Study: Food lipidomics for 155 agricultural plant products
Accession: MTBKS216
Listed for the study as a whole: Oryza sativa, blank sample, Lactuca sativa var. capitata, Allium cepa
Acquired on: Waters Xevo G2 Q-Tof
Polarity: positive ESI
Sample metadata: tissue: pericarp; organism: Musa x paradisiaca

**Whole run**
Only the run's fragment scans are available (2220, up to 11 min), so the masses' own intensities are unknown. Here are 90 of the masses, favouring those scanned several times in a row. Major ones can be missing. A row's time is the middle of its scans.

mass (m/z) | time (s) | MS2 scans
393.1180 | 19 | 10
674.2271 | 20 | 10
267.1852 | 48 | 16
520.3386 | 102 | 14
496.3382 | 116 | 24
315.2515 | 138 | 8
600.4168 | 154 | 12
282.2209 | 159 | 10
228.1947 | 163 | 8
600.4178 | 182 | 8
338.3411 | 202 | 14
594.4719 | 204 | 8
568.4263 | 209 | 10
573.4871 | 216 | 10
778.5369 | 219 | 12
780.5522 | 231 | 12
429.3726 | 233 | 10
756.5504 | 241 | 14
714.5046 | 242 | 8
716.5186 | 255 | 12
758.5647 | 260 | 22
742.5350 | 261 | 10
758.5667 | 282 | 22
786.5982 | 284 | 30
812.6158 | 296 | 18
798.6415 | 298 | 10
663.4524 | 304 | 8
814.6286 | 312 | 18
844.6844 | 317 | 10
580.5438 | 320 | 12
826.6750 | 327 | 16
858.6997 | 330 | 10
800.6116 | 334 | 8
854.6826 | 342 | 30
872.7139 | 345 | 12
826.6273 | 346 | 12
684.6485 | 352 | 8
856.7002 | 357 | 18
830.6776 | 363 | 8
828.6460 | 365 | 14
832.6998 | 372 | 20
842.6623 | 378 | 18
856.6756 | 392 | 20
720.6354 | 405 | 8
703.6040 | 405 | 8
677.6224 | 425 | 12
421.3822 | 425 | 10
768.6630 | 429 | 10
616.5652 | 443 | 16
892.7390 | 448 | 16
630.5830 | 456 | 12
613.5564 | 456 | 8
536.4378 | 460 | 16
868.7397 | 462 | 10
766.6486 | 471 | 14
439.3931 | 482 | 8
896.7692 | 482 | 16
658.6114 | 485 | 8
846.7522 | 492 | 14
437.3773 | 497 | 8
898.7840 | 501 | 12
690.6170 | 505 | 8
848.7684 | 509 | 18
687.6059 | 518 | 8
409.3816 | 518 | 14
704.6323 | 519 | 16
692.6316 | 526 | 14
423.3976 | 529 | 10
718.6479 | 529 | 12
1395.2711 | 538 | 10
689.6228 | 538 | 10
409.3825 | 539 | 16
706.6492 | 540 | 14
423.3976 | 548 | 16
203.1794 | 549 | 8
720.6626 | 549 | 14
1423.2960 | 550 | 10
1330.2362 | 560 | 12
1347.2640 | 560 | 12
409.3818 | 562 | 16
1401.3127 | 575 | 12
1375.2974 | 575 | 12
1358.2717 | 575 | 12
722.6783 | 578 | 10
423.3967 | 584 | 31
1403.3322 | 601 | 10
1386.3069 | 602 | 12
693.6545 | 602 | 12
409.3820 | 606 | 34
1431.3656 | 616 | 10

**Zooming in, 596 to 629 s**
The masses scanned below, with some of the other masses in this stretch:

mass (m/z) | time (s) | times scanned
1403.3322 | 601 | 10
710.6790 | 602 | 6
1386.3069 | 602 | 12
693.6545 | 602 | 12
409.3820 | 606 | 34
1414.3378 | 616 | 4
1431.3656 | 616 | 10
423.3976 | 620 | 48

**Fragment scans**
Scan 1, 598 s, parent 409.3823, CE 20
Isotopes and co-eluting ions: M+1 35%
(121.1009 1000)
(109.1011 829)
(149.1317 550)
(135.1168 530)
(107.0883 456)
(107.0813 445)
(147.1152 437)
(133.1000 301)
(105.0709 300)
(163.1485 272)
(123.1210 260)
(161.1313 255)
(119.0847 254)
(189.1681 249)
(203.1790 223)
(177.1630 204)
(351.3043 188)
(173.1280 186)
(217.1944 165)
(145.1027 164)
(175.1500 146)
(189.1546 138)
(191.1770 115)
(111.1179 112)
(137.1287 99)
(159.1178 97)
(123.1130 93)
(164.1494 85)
The ion is C30H49+.
Peak formulas, by exact mass: m/z 351.3043 C26H39+; m/z 217.1944 C16H25+; m/z 203.1790 C15H23+; m/z 177.1630 C13H21+; m/z 163.1485 C12H19+; m/z 159.1178 C12H15+; m/z 149.1317 C11H17+; m/z 135.1168 C10H15+; m/z 119.0847 C9H11+; m/z 111.1179 C8H15+; m/z 109.1011 C8H13+; m/z 105.0709 C8H9+

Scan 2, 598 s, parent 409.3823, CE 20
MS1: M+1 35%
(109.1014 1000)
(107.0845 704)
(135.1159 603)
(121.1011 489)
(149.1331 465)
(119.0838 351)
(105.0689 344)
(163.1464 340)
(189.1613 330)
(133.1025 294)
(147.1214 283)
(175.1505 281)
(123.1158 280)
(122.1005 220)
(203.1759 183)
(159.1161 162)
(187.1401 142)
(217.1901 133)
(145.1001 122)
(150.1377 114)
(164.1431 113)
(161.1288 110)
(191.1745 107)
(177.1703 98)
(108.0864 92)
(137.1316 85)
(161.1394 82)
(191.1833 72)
The ion is C30H49+.
Peak formulas, by exact mass: m/z 159.1161 C12H15+; m/z 149.1331 C11H17+; m/z 145.1001 C11H13+; m/z 137.1316 C10H17+; m/z 135.1159 C10H15+; m/z 123.1158 C9H15+; m/z 109.1014 C8H13+; m/z 107.0845 C8H11+; m/z 105.0689 C8H9+

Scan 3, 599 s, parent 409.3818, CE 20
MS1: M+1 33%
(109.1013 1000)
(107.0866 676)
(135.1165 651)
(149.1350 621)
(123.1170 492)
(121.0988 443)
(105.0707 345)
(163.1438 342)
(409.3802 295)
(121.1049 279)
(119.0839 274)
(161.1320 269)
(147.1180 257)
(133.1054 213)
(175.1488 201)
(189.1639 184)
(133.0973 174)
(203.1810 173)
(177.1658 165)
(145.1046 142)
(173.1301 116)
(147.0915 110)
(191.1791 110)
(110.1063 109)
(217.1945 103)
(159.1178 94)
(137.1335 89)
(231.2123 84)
The ion is C30H49+.
Peak formulas, by exact mass: m/z 409.3802 precursor; m/z 231.2123 C17H27+; m/z 217.1945 C16H25+; m/z 191.1791 C14H23+; m/z 189.1639 C14H21+; m/z 175.1488 C13H19+; m/z 161.1320 C12H17+; m/z 159.1178 C12H15+; m/z 147.1180 C11H15+; m/z 137.1335 C10H17+; m/z 135.1165 C10H15+; m/z 123.1170 C9H15+; m/z 109.1013 C8H13+; m/z 107.0866 C8H11+; m/z 105.0707 C8H9+

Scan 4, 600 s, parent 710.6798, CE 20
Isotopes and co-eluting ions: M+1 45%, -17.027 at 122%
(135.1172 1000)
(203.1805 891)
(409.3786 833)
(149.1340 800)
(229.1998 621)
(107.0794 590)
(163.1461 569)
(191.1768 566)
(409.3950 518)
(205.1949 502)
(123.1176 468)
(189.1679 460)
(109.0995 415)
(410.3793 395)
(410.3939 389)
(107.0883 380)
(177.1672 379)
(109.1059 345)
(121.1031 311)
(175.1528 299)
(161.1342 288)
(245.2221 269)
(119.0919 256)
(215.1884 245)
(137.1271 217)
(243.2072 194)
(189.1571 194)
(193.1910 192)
Tentative composition C48H88NO2+. A better scan would help confirm this. Some main peaks are unassigned, so the spectrum may be mixed.

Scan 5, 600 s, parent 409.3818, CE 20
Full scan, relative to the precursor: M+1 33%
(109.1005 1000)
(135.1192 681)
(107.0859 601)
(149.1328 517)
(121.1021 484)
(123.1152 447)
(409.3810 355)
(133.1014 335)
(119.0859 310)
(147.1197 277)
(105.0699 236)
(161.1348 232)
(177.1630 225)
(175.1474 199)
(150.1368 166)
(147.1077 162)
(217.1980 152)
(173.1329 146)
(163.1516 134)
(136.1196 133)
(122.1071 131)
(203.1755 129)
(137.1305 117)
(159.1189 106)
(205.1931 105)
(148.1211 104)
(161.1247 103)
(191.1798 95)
The ion is C30H49+.
Peak formulas, by exact mass: m/z 409.3810 precursor; m/z 191.1798 C14H23+; m/z 177.1630 C13H21+; m/z 175.1474 C13H19+; m/z 173.1329 C13H17+; m/z 149.1328 C11H17+; m/z 133.1014 C10H13+; m/z 119.0859 C9H11+; m/z 109.1005 C8H13+; m/z 107.0859 C8H11+; m/z 105.0699 C8H9+

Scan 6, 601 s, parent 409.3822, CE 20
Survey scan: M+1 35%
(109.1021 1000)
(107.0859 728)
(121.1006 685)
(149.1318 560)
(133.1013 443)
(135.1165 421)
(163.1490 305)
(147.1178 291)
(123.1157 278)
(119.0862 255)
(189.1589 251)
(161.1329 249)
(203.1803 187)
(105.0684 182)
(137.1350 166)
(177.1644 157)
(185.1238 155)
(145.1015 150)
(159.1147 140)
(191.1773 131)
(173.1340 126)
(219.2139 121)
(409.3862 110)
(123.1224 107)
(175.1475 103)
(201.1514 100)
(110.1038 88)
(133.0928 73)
The ion is C30H49+.
Peak formulas, by exact mass: m/z 409.3862 precursor; m/z 203.1803 C15H23+; m/z 177.1644 C13H21+; m/z 175.1475 C13H19+; m/z 163.1490 C12H19+; m/z 161.1329 C12H17+; m/z 149.1318 C11H17+; m/z 147.1178 C11H15+; m/z 145.1015 C11H13+; m/z 135.1165 C10H15+; m/z 133.1013 C10H13+; m/z 123.1157 C9H15+; m/z 119.0862 C9H11+; m/z 109.1021 C8H13+; m/z 107.0859 C8H11+

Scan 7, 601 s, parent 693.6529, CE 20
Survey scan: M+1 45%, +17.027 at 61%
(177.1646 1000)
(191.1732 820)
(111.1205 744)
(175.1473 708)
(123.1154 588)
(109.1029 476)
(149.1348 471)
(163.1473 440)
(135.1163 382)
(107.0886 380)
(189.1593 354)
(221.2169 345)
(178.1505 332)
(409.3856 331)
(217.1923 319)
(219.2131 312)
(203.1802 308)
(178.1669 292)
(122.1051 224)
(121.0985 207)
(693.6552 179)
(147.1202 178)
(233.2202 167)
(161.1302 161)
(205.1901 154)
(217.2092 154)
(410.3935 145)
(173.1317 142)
Tentative composition C48H85O2+. Some main peaks are unassigned, so the spectrum may be mixed.

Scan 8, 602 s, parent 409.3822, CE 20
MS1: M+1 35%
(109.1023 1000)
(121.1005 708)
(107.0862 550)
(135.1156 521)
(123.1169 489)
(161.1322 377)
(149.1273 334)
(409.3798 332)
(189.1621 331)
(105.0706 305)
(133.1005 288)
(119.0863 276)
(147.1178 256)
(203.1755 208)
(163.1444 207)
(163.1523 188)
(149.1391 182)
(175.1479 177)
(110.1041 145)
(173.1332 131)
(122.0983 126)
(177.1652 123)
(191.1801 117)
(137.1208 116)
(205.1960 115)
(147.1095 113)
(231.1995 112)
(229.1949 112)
The ion is C30H49+.
Peak formulas, by exact mass: m/z 409.3798 precursor; m/z 229.1949 C17H25+; m/z 205.1960 C15H25+; m/z 191.1801 C14H23+; m/z 175.1479 C13H19+; m/z 173.1332 C13H17+; m/z 161.1322 C12H17+; m/z 147.1178 C11H15+; m/z 133.1005 C10H13+; m/z 123.1169 C9H15+; m/z 119.0863 C9H11+; m/z 109.1023 C8H13+; m/z 107.0862 C8H11+; m/z 105.0706 C8H9+

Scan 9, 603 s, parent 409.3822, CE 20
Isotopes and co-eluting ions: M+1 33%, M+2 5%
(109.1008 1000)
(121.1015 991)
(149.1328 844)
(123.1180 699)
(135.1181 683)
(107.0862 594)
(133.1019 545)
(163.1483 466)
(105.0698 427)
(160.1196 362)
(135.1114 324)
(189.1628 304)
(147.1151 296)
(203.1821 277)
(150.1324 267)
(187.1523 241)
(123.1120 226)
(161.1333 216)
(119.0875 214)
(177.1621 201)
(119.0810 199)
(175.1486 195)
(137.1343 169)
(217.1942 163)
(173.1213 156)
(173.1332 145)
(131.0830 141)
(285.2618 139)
The ion is C30H49+.
Peak formulas, by exact mass: m/z 217.1942 C16H25+; m/z 189.1628 C14H21+; m/z 175.1486 C13H19+; m/z 173.1332 C13H17+; m/z 163.1483 C12H19+; m/z 161.1333 C12H17+; m/z 149.1328 C11H17+; m/z 133.1019 C10H13+; m/z 109.1008 C8H13+; m/z 107.0862 C8H11+; m/z 105.0698 C8H9+

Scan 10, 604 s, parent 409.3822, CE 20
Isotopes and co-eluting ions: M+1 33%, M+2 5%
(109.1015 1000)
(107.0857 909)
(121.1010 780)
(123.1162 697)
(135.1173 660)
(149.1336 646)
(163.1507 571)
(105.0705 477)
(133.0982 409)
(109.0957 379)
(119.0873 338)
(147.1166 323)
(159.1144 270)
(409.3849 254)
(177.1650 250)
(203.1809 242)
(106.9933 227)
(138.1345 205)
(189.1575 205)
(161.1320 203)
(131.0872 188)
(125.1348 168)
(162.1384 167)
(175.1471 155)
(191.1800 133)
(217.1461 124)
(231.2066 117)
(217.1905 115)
The ion is C30H49+.
Peak formulas, by exact mass: m/z 409.3849 precursor; m/z 203.1809 C15H23+; m/z 191.1800 C14H23+; m/z 177.1650 C13H21+; m/z 175.1471 C13H19+; m/z 161.1320 C12H17+; m/z 149.1336 C11H17+; m/z 147.1166 C11H15+; m/z 135.1173 C10H15+; m/z 123.1162 C9H15+; m/z 109.1015 C8H13+; m/z 107.0857 C8H11+; m/z 105.0705 C8H9+

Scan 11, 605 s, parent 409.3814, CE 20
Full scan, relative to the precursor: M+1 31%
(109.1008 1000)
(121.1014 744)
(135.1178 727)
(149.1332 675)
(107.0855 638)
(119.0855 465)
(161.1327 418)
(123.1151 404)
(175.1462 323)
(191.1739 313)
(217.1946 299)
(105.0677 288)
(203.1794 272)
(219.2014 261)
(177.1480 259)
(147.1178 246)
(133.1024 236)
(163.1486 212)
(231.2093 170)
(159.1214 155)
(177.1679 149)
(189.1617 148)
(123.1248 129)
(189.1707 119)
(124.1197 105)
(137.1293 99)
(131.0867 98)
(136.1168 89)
The ion is C30H49+.
Peak formulas, by exact mass: m/z 231.2093 C17H27+; m/z 217.1946 C16H25+; m/z 203.1794 C15H23+; m/z 163.1486 C12H19+; m/z 161.1327 C12H17+; m/z 149.1332 C11H17+; m/z 147.1178 C11H15+; m/z 135.1178 C10H15+; m/z 133.1024 C10H13+; m/z 131.0867 C10H11+; m/z 119.0855 C9H11+; m/z 109.1008 C8H13+; m/z 107.0855 C8H11+

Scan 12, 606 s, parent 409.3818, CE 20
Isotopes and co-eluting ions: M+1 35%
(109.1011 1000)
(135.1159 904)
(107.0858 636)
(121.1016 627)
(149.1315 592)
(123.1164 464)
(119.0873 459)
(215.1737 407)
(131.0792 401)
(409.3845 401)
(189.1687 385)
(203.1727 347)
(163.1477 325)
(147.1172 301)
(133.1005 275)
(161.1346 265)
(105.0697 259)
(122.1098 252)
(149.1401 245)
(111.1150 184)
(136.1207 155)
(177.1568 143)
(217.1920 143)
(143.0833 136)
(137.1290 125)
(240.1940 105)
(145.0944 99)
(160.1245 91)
The ion is C30H49+.
Peak formulas, by exact mass: m/z 409.3845 precursor; m/z 163.1477 C12H19+; m/z 149.1315 C11H17+; m/z 147.1172 C11H15+; m/z 135.1159 C10H15+; m/z 133.1005 C10H13+; m/z 123.1164 C9H15+; m/z 109.1011 C8H13+; m/z 107.0858 C8H11+; m/z 105.0697 C8H9+

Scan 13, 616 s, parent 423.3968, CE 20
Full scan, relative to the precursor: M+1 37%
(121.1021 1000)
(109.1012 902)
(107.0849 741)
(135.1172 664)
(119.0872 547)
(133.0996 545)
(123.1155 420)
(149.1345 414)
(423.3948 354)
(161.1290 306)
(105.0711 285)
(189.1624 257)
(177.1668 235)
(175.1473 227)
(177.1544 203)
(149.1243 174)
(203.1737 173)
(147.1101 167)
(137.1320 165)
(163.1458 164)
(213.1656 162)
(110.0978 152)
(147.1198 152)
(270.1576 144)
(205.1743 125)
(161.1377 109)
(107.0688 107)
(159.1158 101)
Tentative composition C31H51+. A better scan would help confirm this.

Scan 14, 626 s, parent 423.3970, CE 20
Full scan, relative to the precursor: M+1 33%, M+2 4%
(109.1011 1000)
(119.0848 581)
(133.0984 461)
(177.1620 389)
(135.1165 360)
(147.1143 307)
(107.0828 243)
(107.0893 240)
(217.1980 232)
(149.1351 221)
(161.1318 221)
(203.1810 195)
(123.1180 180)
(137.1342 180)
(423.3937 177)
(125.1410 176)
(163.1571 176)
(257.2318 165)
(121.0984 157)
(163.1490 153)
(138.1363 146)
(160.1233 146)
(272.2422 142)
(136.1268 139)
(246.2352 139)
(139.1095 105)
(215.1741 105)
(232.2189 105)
Tentative composition C31H51+. A better scan would help confirm this. Some main peaks are unassigned, so the spectrum may be mixed.

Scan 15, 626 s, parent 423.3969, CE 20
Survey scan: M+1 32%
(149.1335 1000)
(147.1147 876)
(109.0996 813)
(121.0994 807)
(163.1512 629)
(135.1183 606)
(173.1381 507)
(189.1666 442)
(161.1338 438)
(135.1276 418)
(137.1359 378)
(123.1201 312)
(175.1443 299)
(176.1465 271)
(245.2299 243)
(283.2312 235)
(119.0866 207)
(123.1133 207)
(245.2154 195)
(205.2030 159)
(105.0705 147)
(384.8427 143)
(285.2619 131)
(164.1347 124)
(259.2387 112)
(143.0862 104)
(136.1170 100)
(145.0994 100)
Tentative composition C31H51+. Some main peaks are unassigned, so the spectrum may be mixed.

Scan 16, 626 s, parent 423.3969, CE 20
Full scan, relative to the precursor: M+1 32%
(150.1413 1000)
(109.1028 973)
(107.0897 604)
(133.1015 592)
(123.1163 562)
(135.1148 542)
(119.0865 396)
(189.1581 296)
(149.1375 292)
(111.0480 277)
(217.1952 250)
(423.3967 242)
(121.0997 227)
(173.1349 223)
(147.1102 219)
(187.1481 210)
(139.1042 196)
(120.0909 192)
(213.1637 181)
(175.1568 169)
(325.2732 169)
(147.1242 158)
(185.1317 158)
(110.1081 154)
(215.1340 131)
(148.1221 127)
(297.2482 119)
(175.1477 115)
Tentative composition C31H51+. A better scan would help confirm this. Some main peaks are unassigned, so the spectrum may be mixed.

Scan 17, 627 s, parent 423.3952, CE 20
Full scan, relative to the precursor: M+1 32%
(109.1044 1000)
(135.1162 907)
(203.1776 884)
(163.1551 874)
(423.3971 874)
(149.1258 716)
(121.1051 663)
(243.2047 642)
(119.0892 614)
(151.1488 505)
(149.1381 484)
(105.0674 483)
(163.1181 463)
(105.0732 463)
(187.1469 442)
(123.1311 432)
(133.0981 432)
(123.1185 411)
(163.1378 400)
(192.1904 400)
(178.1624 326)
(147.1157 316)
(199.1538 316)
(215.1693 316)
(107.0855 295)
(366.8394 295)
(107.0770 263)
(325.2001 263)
Tentative composition C31H51+. A better scan would help confirm this. Some main peaks are unassigned, so the spectrum may be mixed.

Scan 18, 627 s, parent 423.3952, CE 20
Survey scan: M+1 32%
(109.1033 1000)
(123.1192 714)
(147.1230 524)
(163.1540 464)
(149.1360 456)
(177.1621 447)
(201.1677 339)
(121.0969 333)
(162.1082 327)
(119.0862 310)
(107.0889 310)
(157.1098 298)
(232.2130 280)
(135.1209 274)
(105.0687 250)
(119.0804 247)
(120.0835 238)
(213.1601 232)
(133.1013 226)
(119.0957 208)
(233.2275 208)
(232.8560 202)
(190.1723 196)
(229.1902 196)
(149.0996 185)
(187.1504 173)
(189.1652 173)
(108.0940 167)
Tentative composition C31H51+. A better scan would help confirm this. Some main peaks are unassigned, so the spectrum may be mixed.

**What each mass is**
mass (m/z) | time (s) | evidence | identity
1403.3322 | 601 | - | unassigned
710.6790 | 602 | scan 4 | tentatively C48H88NO2+ (the spectrum may be mixed)
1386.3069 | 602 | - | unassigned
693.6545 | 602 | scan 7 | tentatively C48H85O2+ (the spectrum may be mixed)
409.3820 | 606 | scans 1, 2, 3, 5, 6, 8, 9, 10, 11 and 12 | C30H49+
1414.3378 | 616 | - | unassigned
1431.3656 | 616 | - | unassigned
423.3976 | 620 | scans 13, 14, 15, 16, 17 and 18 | tentatively C31H51+